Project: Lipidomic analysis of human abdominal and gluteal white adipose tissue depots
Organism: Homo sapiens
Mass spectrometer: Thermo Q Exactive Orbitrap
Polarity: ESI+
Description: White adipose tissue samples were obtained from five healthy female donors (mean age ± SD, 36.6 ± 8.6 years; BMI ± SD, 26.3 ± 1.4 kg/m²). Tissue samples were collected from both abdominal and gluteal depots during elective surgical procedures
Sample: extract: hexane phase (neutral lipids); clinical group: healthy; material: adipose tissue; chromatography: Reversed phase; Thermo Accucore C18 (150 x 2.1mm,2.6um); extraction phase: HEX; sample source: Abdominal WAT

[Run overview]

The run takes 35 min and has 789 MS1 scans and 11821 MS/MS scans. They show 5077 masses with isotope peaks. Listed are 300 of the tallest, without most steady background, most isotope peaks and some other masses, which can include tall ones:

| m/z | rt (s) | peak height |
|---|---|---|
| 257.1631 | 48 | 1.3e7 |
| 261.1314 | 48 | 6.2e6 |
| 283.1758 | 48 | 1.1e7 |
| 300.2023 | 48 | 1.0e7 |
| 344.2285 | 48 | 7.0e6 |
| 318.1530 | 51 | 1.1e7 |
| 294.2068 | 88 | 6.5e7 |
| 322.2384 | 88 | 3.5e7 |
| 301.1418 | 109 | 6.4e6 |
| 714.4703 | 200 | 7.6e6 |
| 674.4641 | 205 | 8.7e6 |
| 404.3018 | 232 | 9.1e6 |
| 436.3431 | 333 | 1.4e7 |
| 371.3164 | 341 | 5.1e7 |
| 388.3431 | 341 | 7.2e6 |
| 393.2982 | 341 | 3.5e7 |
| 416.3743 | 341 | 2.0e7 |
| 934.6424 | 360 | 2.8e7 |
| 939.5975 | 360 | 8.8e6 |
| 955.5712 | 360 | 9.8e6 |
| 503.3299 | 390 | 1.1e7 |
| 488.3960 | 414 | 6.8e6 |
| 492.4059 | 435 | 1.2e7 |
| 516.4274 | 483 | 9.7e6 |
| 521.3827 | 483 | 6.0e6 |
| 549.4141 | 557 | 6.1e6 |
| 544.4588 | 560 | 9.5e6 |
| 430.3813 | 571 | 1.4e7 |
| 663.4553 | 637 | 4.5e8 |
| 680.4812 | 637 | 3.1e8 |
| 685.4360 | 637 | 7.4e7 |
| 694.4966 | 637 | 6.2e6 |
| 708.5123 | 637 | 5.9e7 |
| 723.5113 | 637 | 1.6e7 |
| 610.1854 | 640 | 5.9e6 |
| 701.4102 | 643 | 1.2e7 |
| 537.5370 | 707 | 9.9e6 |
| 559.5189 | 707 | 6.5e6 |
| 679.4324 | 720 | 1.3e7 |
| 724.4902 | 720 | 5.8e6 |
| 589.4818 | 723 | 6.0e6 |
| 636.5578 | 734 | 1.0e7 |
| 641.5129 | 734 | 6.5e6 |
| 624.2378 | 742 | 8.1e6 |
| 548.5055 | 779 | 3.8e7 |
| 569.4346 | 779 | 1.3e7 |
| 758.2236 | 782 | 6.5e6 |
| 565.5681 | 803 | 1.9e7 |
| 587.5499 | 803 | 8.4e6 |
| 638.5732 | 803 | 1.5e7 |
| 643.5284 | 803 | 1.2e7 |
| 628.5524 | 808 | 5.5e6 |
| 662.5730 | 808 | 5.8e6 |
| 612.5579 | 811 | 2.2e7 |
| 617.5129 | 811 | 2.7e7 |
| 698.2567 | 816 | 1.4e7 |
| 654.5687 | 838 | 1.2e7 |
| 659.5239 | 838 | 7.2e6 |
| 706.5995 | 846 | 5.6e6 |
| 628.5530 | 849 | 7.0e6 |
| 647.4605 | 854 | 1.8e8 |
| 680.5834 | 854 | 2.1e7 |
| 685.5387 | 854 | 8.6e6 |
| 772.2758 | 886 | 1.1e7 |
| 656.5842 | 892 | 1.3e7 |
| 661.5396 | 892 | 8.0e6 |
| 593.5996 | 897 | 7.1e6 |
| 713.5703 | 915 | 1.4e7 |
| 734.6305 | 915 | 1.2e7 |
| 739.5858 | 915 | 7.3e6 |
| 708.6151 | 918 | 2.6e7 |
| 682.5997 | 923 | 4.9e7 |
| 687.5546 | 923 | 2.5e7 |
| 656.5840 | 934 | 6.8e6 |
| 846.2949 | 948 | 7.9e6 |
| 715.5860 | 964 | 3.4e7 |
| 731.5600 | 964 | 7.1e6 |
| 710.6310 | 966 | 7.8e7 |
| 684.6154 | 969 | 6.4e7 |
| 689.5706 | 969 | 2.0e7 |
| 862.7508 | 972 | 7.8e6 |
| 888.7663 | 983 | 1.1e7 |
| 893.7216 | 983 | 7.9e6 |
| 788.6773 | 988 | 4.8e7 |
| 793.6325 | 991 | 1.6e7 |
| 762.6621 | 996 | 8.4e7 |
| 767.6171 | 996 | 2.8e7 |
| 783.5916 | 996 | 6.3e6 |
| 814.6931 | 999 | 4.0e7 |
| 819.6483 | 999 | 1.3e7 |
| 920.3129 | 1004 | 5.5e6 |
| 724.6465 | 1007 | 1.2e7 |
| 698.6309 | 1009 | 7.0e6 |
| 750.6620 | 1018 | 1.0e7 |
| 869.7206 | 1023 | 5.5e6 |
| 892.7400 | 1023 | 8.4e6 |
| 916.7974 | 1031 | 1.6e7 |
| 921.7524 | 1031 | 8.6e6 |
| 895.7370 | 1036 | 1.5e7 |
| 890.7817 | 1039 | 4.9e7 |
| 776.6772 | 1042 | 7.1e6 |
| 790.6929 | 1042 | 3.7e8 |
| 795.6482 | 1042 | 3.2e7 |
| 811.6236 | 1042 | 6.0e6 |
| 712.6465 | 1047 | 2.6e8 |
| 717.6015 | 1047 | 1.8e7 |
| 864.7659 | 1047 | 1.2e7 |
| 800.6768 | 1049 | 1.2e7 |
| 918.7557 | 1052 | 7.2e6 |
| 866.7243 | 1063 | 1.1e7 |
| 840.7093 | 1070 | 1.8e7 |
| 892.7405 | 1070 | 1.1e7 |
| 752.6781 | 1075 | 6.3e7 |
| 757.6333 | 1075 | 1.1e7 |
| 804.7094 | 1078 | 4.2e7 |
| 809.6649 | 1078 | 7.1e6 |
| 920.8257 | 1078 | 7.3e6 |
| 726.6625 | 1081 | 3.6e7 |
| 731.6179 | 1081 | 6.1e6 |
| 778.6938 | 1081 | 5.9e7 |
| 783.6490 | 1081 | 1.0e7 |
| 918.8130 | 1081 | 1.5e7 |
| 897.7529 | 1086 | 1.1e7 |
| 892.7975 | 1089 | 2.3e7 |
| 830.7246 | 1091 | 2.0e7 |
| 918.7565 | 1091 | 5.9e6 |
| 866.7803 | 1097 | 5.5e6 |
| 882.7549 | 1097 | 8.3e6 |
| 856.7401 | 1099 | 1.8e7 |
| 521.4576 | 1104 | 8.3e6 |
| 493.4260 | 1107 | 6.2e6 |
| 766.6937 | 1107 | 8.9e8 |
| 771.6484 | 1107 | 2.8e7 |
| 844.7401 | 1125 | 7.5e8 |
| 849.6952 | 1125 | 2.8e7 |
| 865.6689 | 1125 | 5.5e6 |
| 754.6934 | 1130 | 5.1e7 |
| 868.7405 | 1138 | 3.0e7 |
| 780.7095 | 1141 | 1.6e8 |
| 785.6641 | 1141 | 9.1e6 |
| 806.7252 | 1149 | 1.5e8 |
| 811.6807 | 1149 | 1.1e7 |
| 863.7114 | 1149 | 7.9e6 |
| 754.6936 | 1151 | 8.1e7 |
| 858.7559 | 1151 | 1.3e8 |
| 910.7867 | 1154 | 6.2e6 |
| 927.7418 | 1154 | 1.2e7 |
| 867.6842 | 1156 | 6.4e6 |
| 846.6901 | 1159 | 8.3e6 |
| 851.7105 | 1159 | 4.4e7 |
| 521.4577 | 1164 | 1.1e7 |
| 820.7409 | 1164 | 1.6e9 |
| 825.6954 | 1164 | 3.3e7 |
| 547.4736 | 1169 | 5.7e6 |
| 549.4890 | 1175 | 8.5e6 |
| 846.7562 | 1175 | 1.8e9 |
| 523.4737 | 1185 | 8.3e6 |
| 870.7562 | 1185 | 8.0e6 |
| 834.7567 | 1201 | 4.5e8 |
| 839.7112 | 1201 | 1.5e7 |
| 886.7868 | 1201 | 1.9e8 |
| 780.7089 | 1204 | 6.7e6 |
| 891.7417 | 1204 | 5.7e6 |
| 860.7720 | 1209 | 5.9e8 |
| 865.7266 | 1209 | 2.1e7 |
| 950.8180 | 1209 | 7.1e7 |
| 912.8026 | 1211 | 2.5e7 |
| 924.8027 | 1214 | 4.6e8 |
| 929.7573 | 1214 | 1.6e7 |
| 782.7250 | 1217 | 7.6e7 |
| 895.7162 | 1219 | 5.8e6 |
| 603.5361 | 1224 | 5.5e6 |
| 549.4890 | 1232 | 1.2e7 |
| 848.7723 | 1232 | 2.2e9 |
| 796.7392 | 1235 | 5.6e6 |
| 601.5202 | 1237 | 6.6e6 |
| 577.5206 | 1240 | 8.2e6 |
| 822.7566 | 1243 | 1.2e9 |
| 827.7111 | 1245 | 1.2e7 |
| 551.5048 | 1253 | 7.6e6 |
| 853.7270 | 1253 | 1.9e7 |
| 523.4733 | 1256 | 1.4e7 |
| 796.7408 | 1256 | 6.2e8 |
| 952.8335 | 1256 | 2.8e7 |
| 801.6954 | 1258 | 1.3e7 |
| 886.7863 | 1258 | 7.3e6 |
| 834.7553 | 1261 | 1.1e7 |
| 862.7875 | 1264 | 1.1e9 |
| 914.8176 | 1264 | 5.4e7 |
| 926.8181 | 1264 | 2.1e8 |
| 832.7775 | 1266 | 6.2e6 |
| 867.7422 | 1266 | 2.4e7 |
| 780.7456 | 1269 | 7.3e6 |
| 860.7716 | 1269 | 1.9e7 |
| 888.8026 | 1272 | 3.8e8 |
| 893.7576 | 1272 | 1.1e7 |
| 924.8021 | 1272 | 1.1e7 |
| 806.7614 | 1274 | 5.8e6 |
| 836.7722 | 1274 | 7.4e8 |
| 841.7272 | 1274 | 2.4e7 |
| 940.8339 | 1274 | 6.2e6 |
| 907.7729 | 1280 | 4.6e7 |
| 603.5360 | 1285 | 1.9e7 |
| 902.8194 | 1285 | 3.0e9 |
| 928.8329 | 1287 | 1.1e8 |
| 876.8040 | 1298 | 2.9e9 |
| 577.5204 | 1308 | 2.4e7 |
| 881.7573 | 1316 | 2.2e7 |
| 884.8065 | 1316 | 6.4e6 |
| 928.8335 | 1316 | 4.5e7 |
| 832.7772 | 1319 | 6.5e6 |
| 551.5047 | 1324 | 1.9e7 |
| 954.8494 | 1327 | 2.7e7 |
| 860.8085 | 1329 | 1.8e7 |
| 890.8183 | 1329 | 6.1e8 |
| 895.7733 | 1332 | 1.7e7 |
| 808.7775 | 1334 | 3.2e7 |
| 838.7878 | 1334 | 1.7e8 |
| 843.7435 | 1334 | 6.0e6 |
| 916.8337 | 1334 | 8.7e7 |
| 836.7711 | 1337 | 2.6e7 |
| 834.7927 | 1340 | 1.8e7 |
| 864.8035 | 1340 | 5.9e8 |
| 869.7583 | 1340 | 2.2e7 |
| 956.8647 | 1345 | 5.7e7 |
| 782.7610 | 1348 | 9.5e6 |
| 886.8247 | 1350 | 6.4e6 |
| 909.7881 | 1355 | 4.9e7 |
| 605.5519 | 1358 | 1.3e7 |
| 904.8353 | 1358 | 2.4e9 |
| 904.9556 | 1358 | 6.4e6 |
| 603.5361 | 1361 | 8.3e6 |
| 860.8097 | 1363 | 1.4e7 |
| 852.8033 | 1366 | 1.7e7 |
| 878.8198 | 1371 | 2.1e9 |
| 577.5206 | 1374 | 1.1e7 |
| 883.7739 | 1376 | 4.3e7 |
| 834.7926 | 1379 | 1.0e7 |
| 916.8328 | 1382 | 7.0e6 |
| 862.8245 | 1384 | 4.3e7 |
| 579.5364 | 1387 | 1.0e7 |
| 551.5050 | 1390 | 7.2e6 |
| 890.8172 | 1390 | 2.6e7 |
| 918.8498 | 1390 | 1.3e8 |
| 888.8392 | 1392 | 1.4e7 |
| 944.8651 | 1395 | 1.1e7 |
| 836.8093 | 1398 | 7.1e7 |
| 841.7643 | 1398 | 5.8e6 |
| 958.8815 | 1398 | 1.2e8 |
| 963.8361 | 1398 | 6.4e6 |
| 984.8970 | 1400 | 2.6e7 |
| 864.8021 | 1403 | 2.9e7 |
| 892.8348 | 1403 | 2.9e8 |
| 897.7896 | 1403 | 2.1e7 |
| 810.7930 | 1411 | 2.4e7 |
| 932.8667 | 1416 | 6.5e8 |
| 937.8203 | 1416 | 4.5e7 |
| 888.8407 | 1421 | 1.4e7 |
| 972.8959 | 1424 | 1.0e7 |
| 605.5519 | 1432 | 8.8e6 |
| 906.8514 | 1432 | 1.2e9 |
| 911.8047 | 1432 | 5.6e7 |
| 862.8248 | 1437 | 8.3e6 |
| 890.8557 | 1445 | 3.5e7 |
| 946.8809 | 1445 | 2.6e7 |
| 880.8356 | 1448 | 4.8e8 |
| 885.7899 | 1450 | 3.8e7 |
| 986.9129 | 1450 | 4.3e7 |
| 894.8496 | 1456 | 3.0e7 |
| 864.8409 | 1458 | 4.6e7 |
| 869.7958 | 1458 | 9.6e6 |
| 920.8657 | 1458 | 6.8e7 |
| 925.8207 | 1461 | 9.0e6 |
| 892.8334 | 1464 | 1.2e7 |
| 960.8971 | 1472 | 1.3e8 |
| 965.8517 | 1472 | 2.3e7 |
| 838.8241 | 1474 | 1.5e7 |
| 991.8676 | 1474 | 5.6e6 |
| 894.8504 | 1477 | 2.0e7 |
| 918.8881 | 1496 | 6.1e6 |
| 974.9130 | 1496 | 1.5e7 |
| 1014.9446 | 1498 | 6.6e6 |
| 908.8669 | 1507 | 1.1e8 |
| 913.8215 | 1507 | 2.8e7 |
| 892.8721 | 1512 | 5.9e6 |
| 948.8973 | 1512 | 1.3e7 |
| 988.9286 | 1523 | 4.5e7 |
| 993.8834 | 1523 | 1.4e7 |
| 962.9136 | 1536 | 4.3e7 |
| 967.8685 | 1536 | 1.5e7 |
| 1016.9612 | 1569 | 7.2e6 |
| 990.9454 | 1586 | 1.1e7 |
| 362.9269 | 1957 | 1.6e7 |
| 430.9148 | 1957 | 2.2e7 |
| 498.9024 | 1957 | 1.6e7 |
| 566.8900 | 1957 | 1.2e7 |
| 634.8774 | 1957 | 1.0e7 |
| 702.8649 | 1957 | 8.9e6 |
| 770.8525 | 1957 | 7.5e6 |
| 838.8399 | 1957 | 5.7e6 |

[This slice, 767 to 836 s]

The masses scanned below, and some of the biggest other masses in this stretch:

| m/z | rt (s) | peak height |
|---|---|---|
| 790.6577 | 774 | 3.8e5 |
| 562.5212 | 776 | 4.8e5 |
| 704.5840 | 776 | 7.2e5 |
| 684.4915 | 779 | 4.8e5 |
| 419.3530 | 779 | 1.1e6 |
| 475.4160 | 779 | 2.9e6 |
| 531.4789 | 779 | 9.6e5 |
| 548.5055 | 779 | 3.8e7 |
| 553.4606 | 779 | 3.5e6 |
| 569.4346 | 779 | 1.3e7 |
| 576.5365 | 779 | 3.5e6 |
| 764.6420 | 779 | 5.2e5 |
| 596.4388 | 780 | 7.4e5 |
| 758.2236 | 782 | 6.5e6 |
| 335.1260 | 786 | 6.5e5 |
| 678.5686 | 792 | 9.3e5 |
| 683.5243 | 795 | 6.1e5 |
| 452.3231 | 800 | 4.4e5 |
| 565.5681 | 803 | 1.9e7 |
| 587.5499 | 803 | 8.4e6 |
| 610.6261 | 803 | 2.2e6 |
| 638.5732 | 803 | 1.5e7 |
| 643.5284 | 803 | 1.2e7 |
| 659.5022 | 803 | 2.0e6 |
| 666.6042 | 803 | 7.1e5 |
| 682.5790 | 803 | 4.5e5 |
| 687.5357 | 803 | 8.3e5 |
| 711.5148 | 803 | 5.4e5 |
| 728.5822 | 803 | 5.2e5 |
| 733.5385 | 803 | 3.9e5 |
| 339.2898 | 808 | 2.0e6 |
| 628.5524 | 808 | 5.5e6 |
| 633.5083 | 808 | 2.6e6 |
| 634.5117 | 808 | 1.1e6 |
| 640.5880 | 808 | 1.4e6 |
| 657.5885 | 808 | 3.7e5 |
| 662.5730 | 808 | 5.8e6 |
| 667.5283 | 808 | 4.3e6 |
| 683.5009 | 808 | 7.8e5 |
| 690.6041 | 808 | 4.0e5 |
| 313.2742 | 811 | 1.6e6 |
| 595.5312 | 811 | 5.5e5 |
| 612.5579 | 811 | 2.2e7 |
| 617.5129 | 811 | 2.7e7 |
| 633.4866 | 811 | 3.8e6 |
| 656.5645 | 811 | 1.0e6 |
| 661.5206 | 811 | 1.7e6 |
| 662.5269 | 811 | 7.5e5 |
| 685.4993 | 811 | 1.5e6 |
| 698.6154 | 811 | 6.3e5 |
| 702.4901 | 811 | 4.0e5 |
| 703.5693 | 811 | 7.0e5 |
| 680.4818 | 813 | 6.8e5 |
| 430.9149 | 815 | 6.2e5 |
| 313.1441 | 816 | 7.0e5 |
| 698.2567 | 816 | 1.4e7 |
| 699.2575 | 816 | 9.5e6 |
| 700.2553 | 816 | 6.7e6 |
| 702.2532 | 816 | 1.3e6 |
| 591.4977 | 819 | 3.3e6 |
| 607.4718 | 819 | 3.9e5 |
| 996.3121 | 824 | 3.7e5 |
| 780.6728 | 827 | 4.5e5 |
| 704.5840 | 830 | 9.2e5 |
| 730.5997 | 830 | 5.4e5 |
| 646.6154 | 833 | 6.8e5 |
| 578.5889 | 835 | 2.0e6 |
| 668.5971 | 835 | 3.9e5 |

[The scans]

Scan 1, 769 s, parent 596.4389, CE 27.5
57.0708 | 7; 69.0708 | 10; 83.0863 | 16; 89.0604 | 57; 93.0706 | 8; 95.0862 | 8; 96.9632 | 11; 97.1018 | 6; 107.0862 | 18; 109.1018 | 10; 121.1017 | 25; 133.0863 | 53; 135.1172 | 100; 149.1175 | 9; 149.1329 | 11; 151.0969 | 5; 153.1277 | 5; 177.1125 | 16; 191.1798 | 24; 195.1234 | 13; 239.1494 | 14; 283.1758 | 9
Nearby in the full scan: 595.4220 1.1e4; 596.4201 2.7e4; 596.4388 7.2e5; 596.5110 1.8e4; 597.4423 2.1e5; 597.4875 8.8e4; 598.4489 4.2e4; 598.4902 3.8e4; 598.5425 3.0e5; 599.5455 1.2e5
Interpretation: Tentative composition C30H62NO10+.
Peaks:
  m/z 283.1758 C12H27O7+
  m/z 239.1494 C10H23O6+
  m/z 195.1234 C8H19O5+
  m/z 191.1798 C14H23+
  m/z 177.1125 C8H17O4+
  m/z 153.1277 C10H17O+
  m/z 151.0969 C6H15O4+
  m/z 133.0863 C6H13O3+
  m/z 109.1018 C8H13+
  m/z 107.0862 C8H11+
  m/z 97.1018 C7H13+
  m/z 95.0862 C7H11+
  m/z 93.0706 C7H9+
  m/z 89.0604 C4H9O2+
  m/z 83.0863 C6H11+
  m/z 69.0708 C5H9+
  m/z 57.0708 C4H9+

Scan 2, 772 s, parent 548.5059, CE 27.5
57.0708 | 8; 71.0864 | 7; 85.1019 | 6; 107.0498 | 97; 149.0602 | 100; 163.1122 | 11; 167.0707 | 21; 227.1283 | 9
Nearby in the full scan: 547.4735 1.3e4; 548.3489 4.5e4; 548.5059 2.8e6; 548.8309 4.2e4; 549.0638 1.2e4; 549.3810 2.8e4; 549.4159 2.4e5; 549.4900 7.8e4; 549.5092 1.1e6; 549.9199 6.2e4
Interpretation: [M+NH4]+ of C35H62O3; probably Irganox 1076, CCCCCCCCCCCCCCCCCCOC(=O)CCc1cc(C(C)(C)C)c(O)c(C(C)(C)C)c1 or a near isomer. Likely class: Fatty Acyls.
Peaks:
  m/z 167.0707 C9H11O3+
  m/z 163.1122 C11H15O+
  m/z 149.0602 C9H9O2+
  m/z 107.0498 C7H7O+
  m/z 85.1019 C6H13+
  m/z 71.0864 C5H11+
  m/z 57.0708 C4H9+

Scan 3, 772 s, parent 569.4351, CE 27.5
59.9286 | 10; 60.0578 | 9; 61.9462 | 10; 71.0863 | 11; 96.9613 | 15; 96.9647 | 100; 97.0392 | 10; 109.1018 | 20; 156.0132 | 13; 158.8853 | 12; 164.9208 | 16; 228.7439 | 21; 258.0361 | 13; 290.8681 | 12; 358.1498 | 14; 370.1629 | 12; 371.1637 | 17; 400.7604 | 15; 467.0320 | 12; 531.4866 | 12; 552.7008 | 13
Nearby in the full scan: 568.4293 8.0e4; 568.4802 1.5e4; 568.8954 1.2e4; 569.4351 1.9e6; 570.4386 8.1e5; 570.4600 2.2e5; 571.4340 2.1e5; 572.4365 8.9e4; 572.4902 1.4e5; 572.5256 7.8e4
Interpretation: Appears at about the same time as scan 2, and together they fit one molecule, C35H62O3, as [M+NH4]+ there and [M+K]+ here. The ion is then C35H62KO3+.

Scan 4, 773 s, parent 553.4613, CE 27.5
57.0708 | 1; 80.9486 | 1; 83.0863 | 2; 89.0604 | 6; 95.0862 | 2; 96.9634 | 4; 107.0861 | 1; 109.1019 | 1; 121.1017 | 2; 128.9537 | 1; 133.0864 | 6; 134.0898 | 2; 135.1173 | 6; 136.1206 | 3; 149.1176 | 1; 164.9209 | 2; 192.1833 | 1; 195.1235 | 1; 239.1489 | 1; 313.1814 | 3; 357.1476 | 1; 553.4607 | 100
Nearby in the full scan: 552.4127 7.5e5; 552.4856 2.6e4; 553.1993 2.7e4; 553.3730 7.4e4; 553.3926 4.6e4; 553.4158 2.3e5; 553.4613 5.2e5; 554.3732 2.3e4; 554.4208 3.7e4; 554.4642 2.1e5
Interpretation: Elutes with scan 2, and the two masses fit one molecule, C35H62O3, as [M+NH4]+ there and [M+Na]+ here. The ion is then C35H62NaO3+.
Peaks:
  m/z 553.4607 C35H62NaO3+ (precursor)
  m/z 109.1019 C8H13+
  m/z 107.0861 C8H11+
  m/z 95.0862 C7H11+
  m/z 83.0863 C6H11+
  m/z 57.0708 C4H9+
Candidates for C35H62O3 [M+Na]+, with the chance of each:
  Irganox 1076, CCCCCCCCCCCCCCCCCCOC(=O)CCc1cc(C(C)(C)C)c(O)c(C(C)(C)C)c1 (22%)
  something else (78%)

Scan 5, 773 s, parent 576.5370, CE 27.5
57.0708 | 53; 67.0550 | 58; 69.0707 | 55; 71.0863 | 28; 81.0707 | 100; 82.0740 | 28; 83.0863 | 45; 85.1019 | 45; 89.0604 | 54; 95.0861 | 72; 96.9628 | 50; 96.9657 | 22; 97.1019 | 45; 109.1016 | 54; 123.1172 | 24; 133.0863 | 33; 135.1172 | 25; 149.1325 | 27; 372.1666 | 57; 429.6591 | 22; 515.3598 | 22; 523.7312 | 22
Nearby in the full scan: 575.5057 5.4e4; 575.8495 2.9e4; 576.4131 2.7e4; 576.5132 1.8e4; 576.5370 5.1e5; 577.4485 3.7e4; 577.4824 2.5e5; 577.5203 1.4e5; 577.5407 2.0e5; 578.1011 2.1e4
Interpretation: Tentative composition C37H70NO3+.
Peaks:
  m/z 109.1016 C8H13+
  m/z 97.1019 C7H13+
  m/z 95.0861 C7H11+
  m/z 85.1019 C6H13+
  m/z 83.0863 C6H11+
  m/z 81.0707 C6H9+
  m/z 71.0863 C5H11+
  m/z 69.0707 C5H9+
  m/z 67.0550 C5H7+
  m/z 57.0708 C4H9+

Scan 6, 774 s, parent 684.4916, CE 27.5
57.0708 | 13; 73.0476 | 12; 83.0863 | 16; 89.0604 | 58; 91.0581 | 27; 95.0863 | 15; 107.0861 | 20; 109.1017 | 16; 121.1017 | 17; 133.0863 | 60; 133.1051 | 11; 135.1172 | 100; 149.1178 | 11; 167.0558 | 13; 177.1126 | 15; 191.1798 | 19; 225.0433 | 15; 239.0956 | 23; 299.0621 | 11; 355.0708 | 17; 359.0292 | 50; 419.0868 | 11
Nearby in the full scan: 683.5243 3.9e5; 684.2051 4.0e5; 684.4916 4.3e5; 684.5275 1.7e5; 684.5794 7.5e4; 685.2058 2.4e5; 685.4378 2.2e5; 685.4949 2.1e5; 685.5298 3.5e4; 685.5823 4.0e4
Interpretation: Tentative composition C34H70NO12+. This spectrum alone may not be enough to confirm it. The spectrum may be mixed.
Peaks:
  m/z 299.0621 C9H15O11+
  m/z 239.0956 C15H13NO2+•
  m/z 191.1798 C14H23+
  m/z 177.1126 C8H17O4+
  m/z 167.0558 C5H11O6+
  m/z 133.0863 C6H13O3+
  m/z 109.1017 C8H13+
  m/z 107.0861 C8H11+
  m/z 95.0863 C7H11+
  m/z 89.0604 C4H9O2+
  m/z 83.0863 C6H11+
  m/z 57.0708 C4H9+

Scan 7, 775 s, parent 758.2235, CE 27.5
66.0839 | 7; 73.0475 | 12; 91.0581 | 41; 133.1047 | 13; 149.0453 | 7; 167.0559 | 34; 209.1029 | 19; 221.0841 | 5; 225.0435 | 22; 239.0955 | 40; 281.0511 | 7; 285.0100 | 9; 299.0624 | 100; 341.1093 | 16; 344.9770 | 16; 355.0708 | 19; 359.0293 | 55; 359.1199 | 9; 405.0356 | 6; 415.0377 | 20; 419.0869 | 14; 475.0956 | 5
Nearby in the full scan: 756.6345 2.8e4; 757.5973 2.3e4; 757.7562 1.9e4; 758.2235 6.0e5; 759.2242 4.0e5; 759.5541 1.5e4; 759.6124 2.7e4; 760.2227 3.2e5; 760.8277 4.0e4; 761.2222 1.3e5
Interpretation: Reads as siloxane background ion.

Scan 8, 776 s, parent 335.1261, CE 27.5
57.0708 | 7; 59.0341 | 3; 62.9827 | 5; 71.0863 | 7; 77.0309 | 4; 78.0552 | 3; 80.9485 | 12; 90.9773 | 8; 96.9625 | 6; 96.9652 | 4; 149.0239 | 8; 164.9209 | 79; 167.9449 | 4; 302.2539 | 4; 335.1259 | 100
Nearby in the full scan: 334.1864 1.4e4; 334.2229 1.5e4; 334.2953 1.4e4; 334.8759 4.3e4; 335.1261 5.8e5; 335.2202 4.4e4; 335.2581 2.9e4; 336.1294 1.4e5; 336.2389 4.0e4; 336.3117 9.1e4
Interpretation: The ion is C19H20NaO4+. Another ion of the same compound would help confirm this.

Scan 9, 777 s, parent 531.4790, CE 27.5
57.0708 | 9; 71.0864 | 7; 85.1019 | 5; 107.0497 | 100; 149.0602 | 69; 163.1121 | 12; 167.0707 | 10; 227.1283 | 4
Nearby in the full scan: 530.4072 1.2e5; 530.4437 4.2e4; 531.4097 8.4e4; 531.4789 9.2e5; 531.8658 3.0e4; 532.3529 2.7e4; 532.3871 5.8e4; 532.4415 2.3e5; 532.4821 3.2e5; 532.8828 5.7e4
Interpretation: Appears at about the same time as scan 2, and together they fit one molecule, C35H62O3, as [M+NH4]+ there and [M+H]+ here. [M+H]+ of C35H62O3; probably Irganox 1076, CCCCCCCCCCCCCCCCCCOC(=O)CCc1cc(C(C)(C)C)c(O)c(C(C)(C)C)c1 or a near isomer. Likely class: Fatty Acyls.
Peaks:
  m/z 167.0707 C9H11O3+
  m/z 163.1121 C11H15O+
  m/z 149.0602 C9H9O2+
  m/z 107.0497 C7H7O+
  m/z 85.1019 C6H13+
  m/z 71.0864 C5H11+
  m/z 57.0708 C4H9+

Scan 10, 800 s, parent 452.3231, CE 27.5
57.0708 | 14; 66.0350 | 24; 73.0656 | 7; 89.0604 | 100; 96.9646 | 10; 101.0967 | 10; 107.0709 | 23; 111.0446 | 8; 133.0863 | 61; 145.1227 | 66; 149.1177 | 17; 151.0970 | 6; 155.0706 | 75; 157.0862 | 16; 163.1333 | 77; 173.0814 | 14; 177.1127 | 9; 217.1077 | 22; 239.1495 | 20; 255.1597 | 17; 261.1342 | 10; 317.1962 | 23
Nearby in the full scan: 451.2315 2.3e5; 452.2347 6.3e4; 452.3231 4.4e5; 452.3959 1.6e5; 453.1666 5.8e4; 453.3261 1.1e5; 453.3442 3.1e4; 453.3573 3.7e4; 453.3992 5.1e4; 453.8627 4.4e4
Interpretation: The ion is C22H46NO8+.
Peaks:
  m/z 239.1495 C10H23O6+
  m/z 217.1077 C10H17O5+
  m/z 177.1127 C8H17O4+
  m/z 173.0814 C8H13O4+
  m/z 163.1333 C8H19O3+
  m/z 157.0862 C8H13O3+
  m/z 155.0706 C8H11O3+
  m/z 151.0970 C6H15O4+
  m/z 145.1227 C8H17O2+
  m/z 133.0863 C6H13O3+
  m/z 111.0446 C6H7O2+
  m/z 107.0709 C4H11O3+
  m/z 101.0967 C6H13O+
  m/z 89.0604 C4H9O2+
  m/z 73.0656 C4H9O+
  m/z 57.0708 C4H9+

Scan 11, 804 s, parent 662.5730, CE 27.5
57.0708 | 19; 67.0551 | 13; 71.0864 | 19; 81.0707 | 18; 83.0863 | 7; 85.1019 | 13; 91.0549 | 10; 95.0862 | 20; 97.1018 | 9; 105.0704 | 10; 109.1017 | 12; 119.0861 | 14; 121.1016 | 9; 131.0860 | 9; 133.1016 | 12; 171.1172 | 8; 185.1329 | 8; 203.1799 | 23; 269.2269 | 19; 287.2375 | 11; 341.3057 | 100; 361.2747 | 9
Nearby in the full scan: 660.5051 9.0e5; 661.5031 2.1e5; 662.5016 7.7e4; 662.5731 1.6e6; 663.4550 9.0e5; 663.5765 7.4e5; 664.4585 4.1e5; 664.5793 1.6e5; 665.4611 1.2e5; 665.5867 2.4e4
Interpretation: Lipid DG 18:0_20:4 (C41H72O5, [M+NH4]+), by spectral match.
Peaks:
  m/z 361.2747 C23H37O3+
  m/z 341.3057 C21H41O3+
  m/z 287.2375 C20H31O+
  m/z 269.2269 C20H29+
  m/z 203.1799 C15H23+
  m/z 185.1329 C14H17+
  m/z 171.1172 C13H15+
  m/z 133.1016 C10H13+
  m/z 131.0860 C10H11+
  m/z 119.0861 C9H11+
  m/z 109.1017 C8H13+
  m/z 105.0704 C8H9+
  m/z 97.1018 C7H13+
  m/z 95.0862 C7H11+
  m/z 91.0549 C7H7+

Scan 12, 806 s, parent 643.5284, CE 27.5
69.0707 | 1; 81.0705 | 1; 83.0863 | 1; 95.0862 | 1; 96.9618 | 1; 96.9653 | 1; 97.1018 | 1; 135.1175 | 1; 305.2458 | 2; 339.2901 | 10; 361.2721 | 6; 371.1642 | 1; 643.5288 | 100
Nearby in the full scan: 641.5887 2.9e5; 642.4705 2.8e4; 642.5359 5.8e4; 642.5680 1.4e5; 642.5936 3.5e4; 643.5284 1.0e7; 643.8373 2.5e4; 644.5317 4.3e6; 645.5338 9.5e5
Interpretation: The ion is C39H72NaO5+.
Peaks:
  m/z 643.5288 C39H72NaO5+ (precursor)
  m/z 361.2721 C21H38NaO3+
  m/z 339.2901 C21H39O3+
  m/z 305.2458 C18H34NaO2+
  m/z 97.1018 C7H13+
  m/z 95.0862 C7H11+
  m/z 83.0863 C6H11+
  m/z 81.0705 C6H9+
  m/z 69.0707 C5H9+

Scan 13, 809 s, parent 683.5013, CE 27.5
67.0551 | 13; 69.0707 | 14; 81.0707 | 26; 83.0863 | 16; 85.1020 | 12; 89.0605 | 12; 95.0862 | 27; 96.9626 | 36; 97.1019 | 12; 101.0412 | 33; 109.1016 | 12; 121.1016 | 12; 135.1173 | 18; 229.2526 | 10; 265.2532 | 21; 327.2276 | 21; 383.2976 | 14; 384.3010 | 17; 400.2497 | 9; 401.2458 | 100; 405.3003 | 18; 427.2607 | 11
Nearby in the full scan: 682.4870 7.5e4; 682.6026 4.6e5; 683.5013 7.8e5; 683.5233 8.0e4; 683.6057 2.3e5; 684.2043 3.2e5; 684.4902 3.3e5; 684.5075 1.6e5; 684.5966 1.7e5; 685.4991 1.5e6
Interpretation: Comes out with scan 11, and the two masses fit one molecule, C41H72O5, as [M+NH4]+ there and [M+K]+ here. The ion is then C41H72KO5+.

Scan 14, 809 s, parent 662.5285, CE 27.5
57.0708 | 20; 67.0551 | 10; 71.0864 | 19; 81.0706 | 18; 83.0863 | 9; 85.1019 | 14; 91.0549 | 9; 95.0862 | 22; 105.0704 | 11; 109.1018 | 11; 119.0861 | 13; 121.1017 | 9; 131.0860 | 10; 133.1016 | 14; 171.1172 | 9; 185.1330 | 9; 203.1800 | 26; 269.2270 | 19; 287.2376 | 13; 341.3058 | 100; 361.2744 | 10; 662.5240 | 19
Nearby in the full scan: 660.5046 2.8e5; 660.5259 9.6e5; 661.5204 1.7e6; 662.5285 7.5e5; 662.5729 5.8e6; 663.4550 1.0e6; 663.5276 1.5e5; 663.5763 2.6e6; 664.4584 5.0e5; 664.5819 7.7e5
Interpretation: Tentative formulas, best first: C40H73NO4P+ 0.30. Small ions: 171.1172 C13H15+, 133.1016 C10H13+, 131.0860 C10H11+, 119.0861 C9H11+, 109.1018 C8H13+, 105.0704 C8H9+, 95.0862 C7H11+, 91.0549 C7H7+, 85.1019 C6H13+, 83.0863 C6H11+, 81.0706 C6H9+, 71.0864 C5H11+, 67.0551 C5H7+. The spectrum may be mixed.

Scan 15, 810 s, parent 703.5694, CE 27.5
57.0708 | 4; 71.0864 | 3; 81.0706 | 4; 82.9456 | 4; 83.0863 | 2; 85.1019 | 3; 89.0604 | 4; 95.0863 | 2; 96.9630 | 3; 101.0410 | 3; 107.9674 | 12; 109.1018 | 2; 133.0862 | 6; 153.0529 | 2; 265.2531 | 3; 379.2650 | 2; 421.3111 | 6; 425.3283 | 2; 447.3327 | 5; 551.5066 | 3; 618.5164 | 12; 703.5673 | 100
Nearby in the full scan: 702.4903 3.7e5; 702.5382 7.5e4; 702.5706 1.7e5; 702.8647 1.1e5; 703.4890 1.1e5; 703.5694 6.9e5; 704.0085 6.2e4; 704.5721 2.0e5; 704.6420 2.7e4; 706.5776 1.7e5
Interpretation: Small ions: 133.0862 C6H13O3+, 109.1018 C8H13+, 95.0863 C7H11+, 89.0604 C4H9O2+, 85.1019 C6H13+, 83.0863 C6H11+, 81.0706 C6H9+, 71.0864 C5H11+.

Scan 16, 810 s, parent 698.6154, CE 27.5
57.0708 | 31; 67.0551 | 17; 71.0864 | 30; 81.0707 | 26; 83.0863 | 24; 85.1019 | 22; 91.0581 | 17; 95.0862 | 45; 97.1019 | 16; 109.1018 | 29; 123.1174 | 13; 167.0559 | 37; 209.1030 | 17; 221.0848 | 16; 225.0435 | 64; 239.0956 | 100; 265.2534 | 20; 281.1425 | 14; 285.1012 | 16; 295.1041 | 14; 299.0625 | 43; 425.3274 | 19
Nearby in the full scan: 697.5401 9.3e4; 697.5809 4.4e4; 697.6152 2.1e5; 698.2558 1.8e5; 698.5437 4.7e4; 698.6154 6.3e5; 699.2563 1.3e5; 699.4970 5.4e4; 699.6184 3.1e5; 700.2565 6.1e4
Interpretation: Small ions: 109.1018 C8H13+, 97.1019 C7H13+, 95.0862 C7H11+, 85.1019 C6H13+, 83.0863 C6H11+, 81.0707 C6H9+, 71.0864 C5H11+, 67.0551 C5H7+.

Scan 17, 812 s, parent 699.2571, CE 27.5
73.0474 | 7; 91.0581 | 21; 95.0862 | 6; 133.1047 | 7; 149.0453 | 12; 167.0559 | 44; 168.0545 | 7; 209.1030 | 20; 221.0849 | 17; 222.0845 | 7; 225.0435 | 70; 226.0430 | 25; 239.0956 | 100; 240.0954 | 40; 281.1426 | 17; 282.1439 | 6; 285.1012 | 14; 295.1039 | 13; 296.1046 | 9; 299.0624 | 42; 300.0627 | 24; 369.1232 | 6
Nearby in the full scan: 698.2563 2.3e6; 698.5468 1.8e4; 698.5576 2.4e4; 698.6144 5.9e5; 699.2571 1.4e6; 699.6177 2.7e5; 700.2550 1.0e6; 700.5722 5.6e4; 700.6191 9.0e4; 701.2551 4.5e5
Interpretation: Small ions: 149.0453 C5H9O5+, 95.0862 C7H11+.

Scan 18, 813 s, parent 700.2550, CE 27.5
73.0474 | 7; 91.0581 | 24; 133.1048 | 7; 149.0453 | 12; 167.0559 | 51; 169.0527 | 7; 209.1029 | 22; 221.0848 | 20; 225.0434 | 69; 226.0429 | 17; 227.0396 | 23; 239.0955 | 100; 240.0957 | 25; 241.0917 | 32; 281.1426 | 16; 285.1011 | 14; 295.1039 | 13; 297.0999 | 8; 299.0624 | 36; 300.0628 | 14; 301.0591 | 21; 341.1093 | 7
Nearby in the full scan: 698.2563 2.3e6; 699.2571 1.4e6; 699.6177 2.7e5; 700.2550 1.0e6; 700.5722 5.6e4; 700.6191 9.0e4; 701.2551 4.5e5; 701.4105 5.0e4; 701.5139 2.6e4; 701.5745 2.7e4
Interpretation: Reads as siloxane background ion. A better scan would help confirm this.

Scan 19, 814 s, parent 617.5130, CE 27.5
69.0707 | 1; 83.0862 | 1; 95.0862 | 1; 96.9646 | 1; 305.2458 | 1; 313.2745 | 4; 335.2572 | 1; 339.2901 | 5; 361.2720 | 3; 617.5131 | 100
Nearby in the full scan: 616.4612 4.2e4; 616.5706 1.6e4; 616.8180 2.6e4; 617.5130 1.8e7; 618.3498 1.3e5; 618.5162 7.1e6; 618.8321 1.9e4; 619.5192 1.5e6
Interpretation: The ion is C37H70NaO5+.
Peaks:
  m/z 617.5131 C37H70NaO5+ (precursor)
  m/z 339.2901 C21H39O3+
  m/z 335.2572 C19H36NaO3+
  m/z 313.2745 C19H37O3+
  m/z 305.2458 C18H34NaO2+
  m/z 95.0862 C7H11+
  m/z 83.0862 C6H11+
  m/z 69.0707 C5H9+

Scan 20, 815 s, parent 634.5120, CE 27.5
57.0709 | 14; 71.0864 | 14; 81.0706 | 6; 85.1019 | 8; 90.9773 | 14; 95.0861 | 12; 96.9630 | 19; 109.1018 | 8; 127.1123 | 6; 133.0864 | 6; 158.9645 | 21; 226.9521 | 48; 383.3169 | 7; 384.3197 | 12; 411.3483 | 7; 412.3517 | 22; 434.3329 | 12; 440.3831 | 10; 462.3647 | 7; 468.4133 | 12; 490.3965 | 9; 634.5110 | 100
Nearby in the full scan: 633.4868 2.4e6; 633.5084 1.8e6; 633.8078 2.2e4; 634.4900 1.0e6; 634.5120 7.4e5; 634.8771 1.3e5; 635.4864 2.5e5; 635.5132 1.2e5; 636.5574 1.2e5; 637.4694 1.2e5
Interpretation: The ion is C37H70NaO6+. What was isolated is the M+1 isotope of that ion. The spectrum may be mixed.

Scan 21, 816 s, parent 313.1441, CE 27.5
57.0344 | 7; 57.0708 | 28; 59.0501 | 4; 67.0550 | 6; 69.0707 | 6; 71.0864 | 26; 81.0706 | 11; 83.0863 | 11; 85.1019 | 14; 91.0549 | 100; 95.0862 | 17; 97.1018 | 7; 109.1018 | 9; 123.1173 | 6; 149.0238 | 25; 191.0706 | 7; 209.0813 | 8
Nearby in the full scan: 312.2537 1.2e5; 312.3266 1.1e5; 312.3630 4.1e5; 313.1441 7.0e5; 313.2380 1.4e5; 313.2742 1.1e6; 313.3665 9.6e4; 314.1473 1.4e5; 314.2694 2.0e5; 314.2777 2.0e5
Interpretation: [M+H]+ of C19H20O4; probably Benzyl butyl phthalate, CCCCOC(=O)c1ccccc1C(=O)OCc1ccccc1 or a near isomer. Likely class: Benzene and substituted derivatives. The spectrum may be mixed.
Peaks:
  m/z 209.0813 C11H13O4+ (C8H8 lost)
  m/z 191.0706 C11H11O3+ (C8H10O lost)
  m/z 149.0238 C8H5O3+ (C11H16O lost)
  m/z 109.1018 C8H13+
  m/z 97.1018 C7H13+
  m/z 95.0862 C7H11+
  m/z 91.0549 C7H7+
  m/z 85.1019 C6H13+
  m/z 83.0863 C6H11+
  m/z 81.0706 C6H9+
  m/z 71.0864 C5H11+
  m/z 69.0707 C5H9+
  m/z 67.0550 C5H7+
  m/z 59.0501 C3H7O+
  m/z 57.0708 C4H9+
  m/z 57.0344 C3H5O+
Candidates for C19H20O4 [M+H]+, with the chance of each:
  Benzyl butyl phthalate, CCCCOC(=O)c1ccccc1C(=O)OCc1ccccc1 (18%)
  something else (82%)

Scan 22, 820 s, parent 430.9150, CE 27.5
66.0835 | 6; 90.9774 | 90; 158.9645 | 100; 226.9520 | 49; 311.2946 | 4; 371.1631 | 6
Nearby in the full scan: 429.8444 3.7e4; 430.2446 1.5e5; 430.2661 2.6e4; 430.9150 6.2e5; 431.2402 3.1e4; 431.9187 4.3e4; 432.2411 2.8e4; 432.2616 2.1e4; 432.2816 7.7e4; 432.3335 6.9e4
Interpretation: Reads as salt cluster ion.

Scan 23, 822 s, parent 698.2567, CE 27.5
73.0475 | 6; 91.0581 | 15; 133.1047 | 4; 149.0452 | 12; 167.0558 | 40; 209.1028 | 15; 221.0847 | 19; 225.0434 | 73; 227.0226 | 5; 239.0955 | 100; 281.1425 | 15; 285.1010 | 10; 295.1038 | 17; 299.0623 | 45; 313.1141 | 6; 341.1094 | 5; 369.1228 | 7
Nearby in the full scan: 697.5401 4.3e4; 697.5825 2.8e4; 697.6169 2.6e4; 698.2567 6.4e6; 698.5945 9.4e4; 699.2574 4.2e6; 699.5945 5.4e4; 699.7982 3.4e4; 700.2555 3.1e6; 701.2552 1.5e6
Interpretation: Reads as siloxane background ion.

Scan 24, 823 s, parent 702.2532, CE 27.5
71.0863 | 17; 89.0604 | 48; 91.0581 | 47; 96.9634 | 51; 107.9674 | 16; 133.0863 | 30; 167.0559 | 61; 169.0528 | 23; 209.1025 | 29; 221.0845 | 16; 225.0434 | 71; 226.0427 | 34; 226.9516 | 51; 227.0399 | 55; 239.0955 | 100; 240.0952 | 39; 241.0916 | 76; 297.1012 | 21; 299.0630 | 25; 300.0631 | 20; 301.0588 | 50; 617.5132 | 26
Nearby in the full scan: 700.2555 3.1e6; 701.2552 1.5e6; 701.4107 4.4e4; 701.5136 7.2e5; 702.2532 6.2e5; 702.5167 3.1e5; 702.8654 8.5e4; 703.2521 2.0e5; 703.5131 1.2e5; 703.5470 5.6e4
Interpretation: Small ions: 133.0863 C6H13O3+, 89.0604 C4H9O2+, 71.0863 C5H11+.

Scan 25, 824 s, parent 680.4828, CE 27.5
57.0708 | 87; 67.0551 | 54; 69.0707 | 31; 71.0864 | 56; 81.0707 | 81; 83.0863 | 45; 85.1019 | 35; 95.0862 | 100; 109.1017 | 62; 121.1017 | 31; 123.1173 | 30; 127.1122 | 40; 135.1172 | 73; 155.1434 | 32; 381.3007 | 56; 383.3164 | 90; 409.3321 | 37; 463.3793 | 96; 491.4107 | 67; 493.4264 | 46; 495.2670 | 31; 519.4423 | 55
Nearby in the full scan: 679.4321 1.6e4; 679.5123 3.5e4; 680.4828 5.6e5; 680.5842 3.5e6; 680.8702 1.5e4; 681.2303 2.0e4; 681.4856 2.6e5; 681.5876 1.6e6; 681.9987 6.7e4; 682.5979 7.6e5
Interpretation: The ion is C42H67NO4P+. Another ion of the same compound would help confirm this.
Peaks:
  m/z 495.2670 C30H40O4P+ (C12H27N lost)
  m/z 155.1434 C10H19O+
  m/z 127.1122 C8H15O+
  m/z 109.1017 C8H13+
  m/z 95.0862 C7H11+
  m/z 85.1019 C6H13+
  m/z 83.0863 C6H11+
  m/z 81.0707 C6H9+
  m/z 71.0864 C5H11+
  m/z 69.0707 C5H9+
  m/z 67.0551 C5H7+
  m/z 57.0708 C4H9+

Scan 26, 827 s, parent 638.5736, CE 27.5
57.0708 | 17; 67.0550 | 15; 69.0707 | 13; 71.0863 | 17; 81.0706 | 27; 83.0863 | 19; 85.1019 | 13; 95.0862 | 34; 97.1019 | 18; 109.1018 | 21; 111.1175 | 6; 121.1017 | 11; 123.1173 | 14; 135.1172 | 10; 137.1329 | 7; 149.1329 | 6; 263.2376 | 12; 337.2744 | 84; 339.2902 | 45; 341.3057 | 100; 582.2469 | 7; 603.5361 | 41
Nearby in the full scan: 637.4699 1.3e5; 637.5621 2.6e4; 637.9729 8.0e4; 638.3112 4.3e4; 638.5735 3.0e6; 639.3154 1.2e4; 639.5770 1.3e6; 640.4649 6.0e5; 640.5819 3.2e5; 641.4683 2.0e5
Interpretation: This mass peaks at the same time as that of scan 12, and together they fit one molecule, C39H72O5, as [M+Na]+ there and [M+NH4]+ here. diacylglycerol; DG 36:2; C39H72O5; [M+NH4]+.
Peaks:
  m/z 603.5361 C39H71O4+ (H2O + NH3 lost)
  m/z 341.3057 C21H41O3+
  m/z 339.2902 C21H39O3+
  m/z 337.2744 C21H37O3+
  m/z 263.2376 C18H31O+
  m/z 111.1175 C8H15+
  m/z 109.1018 C8H13+
  m/z 97.1019 C7H13+
  m/z 95.0862 C7H11+
  m/z 85.1019 C6H13+
  m/z 83.0863 C6H11+
  m/z 81.0706 C6H9+
  m/z 71.0863 C5H11+
  m/z 69.0707 C5H9+
  m/z 67.0550 C5H7+
  m/z 57.0708 C4H9+

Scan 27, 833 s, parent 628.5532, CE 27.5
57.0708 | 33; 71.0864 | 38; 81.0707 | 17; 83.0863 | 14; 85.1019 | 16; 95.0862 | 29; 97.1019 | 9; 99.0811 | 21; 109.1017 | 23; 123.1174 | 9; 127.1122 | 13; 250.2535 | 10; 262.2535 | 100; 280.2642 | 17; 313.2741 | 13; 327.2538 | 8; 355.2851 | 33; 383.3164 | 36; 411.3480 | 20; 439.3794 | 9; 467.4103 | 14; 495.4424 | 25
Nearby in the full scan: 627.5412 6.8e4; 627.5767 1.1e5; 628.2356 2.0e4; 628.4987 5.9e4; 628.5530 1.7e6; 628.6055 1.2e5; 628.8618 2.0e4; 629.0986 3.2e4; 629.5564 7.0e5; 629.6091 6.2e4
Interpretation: The ion is C37H74NO6+.
Peaks:
  m/z 495.4424 C31H59O4+ (C6H15NO2 lost)
  m/z 439.3794 C27H51O4+ (C10H23NO2 lost)
  m/z 411.3480 C25H47O4+
  m/z 383.3164 C23H43O4+
  m/z 355.2851 C21H39O4+
  m/z 327.2538 C19H35O4+
  m/z 280.2642 C18H34NO+
  m/z 262.2535 C18H32N+
  m/z 250.2535 C17H32N+
  m/z 127.1122 C8H15O+
  m/z 109.1017 C8H13+
  m/z 99.0811 C6H11O+
  m/z 97.1019 C7H13+
  m/z 95.0862 C7H11+
  m/z 85.1019 C6H13+
  m/z 83.0863 C6H11+
  m/z 81.0707 C6H9+
  m/z 71.0864 C5H11+
  m/z 57.0708 C4H9+

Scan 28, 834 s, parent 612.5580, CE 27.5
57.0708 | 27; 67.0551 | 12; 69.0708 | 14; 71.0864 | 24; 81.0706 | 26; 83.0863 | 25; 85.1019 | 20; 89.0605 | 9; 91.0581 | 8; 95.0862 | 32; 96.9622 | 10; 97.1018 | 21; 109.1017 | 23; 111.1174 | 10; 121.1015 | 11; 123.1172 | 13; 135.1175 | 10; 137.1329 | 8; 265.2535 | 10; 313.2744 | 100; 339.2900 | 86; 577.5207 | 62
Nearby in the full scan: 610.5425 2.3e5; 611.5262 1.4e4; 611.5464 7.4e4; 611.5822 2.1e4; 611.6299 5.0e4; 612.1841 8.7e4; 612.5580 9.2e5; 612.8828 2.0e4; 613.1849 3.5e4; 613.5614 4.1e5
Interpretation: This mass peaks at the same time as that of scan 19, and the two masses fit one molecule, C37H70O5, as [M+Na]+ there and [M+NH4]+ here. The fragments point to diacylglycerol: DG 16:0_18:1, C37H70O5, [M+NH4]+.
Peaks:
  m/z 577.5207 C37H69O4+ (H2O + NH3 lost)
  m/z 339.2900 C21H39O3+
  m/z 313.2744 C19H37O3+
  m/z 265.2535 C18H33O+
  m/z 111.1174 C8H15+
  m/z 109.1017 C8H13+
  m/z 97.1018 C7H13+
  m/z 95.0862 C7H11+
  m/z 85.1019 C6H13+
  m/z 83.0863 C6H11+
  m/z 81.0706 C6H9+
  m/z 71.0864 C5H11+
  m/z 69.0708 C5H9+
  m/z 67.0551 C5H7+
  m/z 57.0708 C4H9+

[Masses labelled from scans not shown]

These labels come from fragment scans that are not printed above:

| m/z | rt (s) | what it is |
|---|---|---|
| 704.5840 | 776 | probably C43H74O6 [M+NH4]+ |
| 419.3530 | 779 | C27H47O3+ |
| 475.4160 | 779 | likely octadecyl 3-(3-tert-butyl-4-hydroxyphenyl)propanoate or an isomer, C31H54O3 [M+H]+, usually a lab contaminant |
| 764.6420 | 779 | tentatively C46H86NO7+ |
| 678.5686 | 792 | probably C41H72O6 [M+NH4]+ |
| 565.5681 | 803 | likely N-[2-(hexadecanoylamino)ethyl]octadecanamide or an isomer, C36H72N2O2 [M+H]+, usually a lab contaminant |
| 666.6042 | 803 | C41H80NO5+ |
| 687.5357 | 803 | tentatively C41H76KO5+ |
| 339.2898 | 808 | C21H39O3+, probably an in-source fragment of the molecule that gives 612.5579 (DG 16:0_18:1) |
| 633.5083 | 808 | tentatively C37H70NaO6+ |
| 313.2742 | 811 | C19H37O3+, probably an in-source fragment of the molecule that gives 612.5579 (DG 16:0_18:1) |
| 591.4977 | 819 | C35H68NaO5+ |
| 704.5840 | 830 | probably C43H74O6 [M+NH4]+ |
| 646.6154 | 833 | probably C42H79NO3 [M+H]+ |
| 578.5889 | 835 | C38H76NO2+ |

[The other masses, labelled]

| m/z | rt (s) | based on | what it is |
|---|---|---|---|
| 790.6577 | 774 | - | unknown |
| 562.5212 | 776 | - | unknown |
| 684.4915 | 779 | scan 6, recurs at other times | tentatively C34H70NO12+ (the spectrum may be mixed) (perhaps background, or a peak's tail) |
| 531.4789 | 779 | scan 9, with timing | probably [M+H]+ of the molecule that gives 548.5055 (likely Irganox 1076 or an isomer), usually a lab contaminant |
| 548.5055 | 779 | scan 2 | likely Irganox 1076 or an isomer, C35H62O3 [M+NH4]+, usually a lab contaminant |
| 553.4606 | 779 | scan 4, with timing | probably [M+Na]+ of the molecule that gives 548.5055 (likely Irganox 1076 or an isomer), usually a lab contaminant |
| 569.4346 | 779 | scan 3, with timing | probably [M+K]+ of the molecule that gives 548.5055 (likely Irganox 1076 or an isomer), usually a lab contaminant |
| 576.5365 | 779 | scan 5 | tentatively C37H70NO3+ |
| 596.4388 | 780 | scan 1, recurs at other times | tentatively C30H62NO10+ (perhaps background, or a peak's tail) |
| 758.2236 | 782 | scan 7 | probably a siloxane background ion |
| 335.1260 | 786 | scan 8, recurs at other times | probably C19H20NaO4+ (perhaps background, or a peak's tail) |
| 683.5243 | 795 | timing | probably [M+Na]+ of the molecule that gives 678.5686 (C41H72O6) |
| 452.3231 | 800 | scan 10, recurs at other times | C22H46NO8+ (perhaps background, or a peak's tail) |
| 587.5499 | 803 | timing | probably [M+Na]+ of the molecule that gives 565.5681 (likely N-[2-(hexadecanoylamino)ethyl]octadecanamide or an isomer), usually a lab contaminant |
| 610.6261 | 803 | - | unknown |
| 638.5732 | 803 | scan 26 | DG 36:2, C39H72O5 [M+NH4]+ |
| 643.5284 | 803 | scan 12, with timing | probably [M+Na]+ of the molecule that gives 638.5732 (DG 36:2) |
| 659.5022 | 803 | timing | probably [M+K]+ of the molecule that gives 638.5732 (DG 36:2) |
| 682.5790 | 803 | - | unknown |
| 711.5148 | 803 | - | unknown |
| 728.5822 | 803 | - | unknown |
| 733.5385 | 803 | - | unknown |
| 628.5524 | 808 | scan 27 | C37H74NO6+ |
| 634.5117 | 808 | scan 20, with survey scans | probably an isotope peak of 633.5083 |
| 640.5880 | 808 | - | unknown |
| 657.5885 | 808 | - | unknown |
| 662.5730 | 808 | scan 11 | putatively DG 18:0_20:4, C41H72O5 [M+NH4]+ |
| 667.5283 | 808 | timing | probably [M+Na]+ of the molecule that gives 662.5730 (putatively DG 18:0_20:4) |
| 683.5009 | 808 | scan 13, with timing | probably [M+K]+ of the molecule that gives 662.5730 (putatively DG 18:0_20:4) |
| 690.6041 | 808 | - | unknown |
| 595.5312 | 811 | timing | probably [M+H]+ of the molecule that gives 612.5579 (DG 16:0_18:1) |
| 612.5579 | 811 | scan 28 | DG 16:0_18:1, C37H70O5 [M+NH4]+ |
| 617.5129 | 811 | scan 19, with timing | probably [M+Na]+ of the molecule that gives 612.5579 (DG 16:0_18:1) |
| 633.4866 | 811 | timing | probably [M+K]+ of the molecule that gives 612.5579 (DG 16:0_18:1) |
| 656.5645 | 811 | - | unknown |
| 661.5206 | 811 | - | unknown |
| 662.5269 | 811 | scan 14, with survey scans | probably an isotope peak of 661.5206 |
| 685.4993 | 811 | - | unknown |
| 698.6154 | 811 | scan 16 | unknown |
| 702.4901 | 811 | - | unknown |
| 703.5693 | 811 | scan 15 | unknown |
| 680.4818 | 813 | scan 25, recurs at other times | probably C42H67NO4P+ (perhaps background, or a peak's tail) |
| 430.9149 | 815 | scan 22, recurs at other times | probably a salt cluster ion (perhaps background, or a peak's tail) |
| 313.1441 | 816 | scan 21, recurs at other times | likely Benzyl butyl phthalate or an isomer, C19H20O4 [M+H]+ (the spectrum may be mixed), usually a lab contaminant (perhaps background, or a peak's tail) |
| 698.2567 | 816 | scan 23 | probably a siloxane background ion |
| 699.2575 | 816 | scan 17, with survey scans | probably an isotope peak of 698.2567 |
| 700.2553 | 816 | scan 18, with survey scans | probably an isotope peak of 698.2567 |
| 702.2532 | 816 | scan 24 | unknown |
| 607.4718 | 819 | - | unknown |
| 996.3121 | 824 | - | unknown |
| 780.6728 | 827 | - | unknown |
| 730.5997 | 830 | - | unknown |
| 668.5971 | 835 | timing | probably [M+Na]+ of the molecule that gives 646.6154 (C42H79NO3) |

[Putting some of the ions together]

- At 779 s, 4 masses probably come from one molecule, likely Irganox 1076 or an isomer (C35H62O3), usually a lab contaminant: 548.5055 [M+NH4]+, 531.4789 [M+H]+, 553.4606 [M+Na]+ and 569.4346 [M+K]+.
- At 792 s, 2 masses probably come from one molecule, C41H72O6: 678.5686 [M+NH4]+ and 683.5243 [M+Na]+.
- At 803 s, 3 masses probably come from one molecule, DG 36:2 (C39H72O5): 638.5732 [M+NH4]+, 643.5284 [M+Na]+ and 659.5022 [M+K]+.
- At 803 s, 2 masses probably come from one molecule, likely N-[2-(hexadecanoylamino)ethyl]octadecanamide or an isomer (C36H72N2O2), usually a lab contaminant: 565.5681 [M+H]+ and 587.5499 [M+Na]+.
- At 808 s, 3 masses probably come from one molecule, putatively DG 18:0_20:4 (C41H72O5): 662.5730 [M+NH4]+, 667.5283 [M+Na]+ and 683.5009 [M+K]+.
- At 811 s, 6 masses probably come from one molecule, DG 16:0_18:1 (C37H70O5): 612.5579 [M+NH4]+, 595.5312 [M+H]+, 617.5129 [M+Na]+, 633.4866 [M+K]+, 313.2742 fragment and 339.2898 fragment.
- At 833 s, 2 masses probably come from one molecule, C42H79NO3: 646.6154 [M+H]+ and 668.5971 [M+Na]+.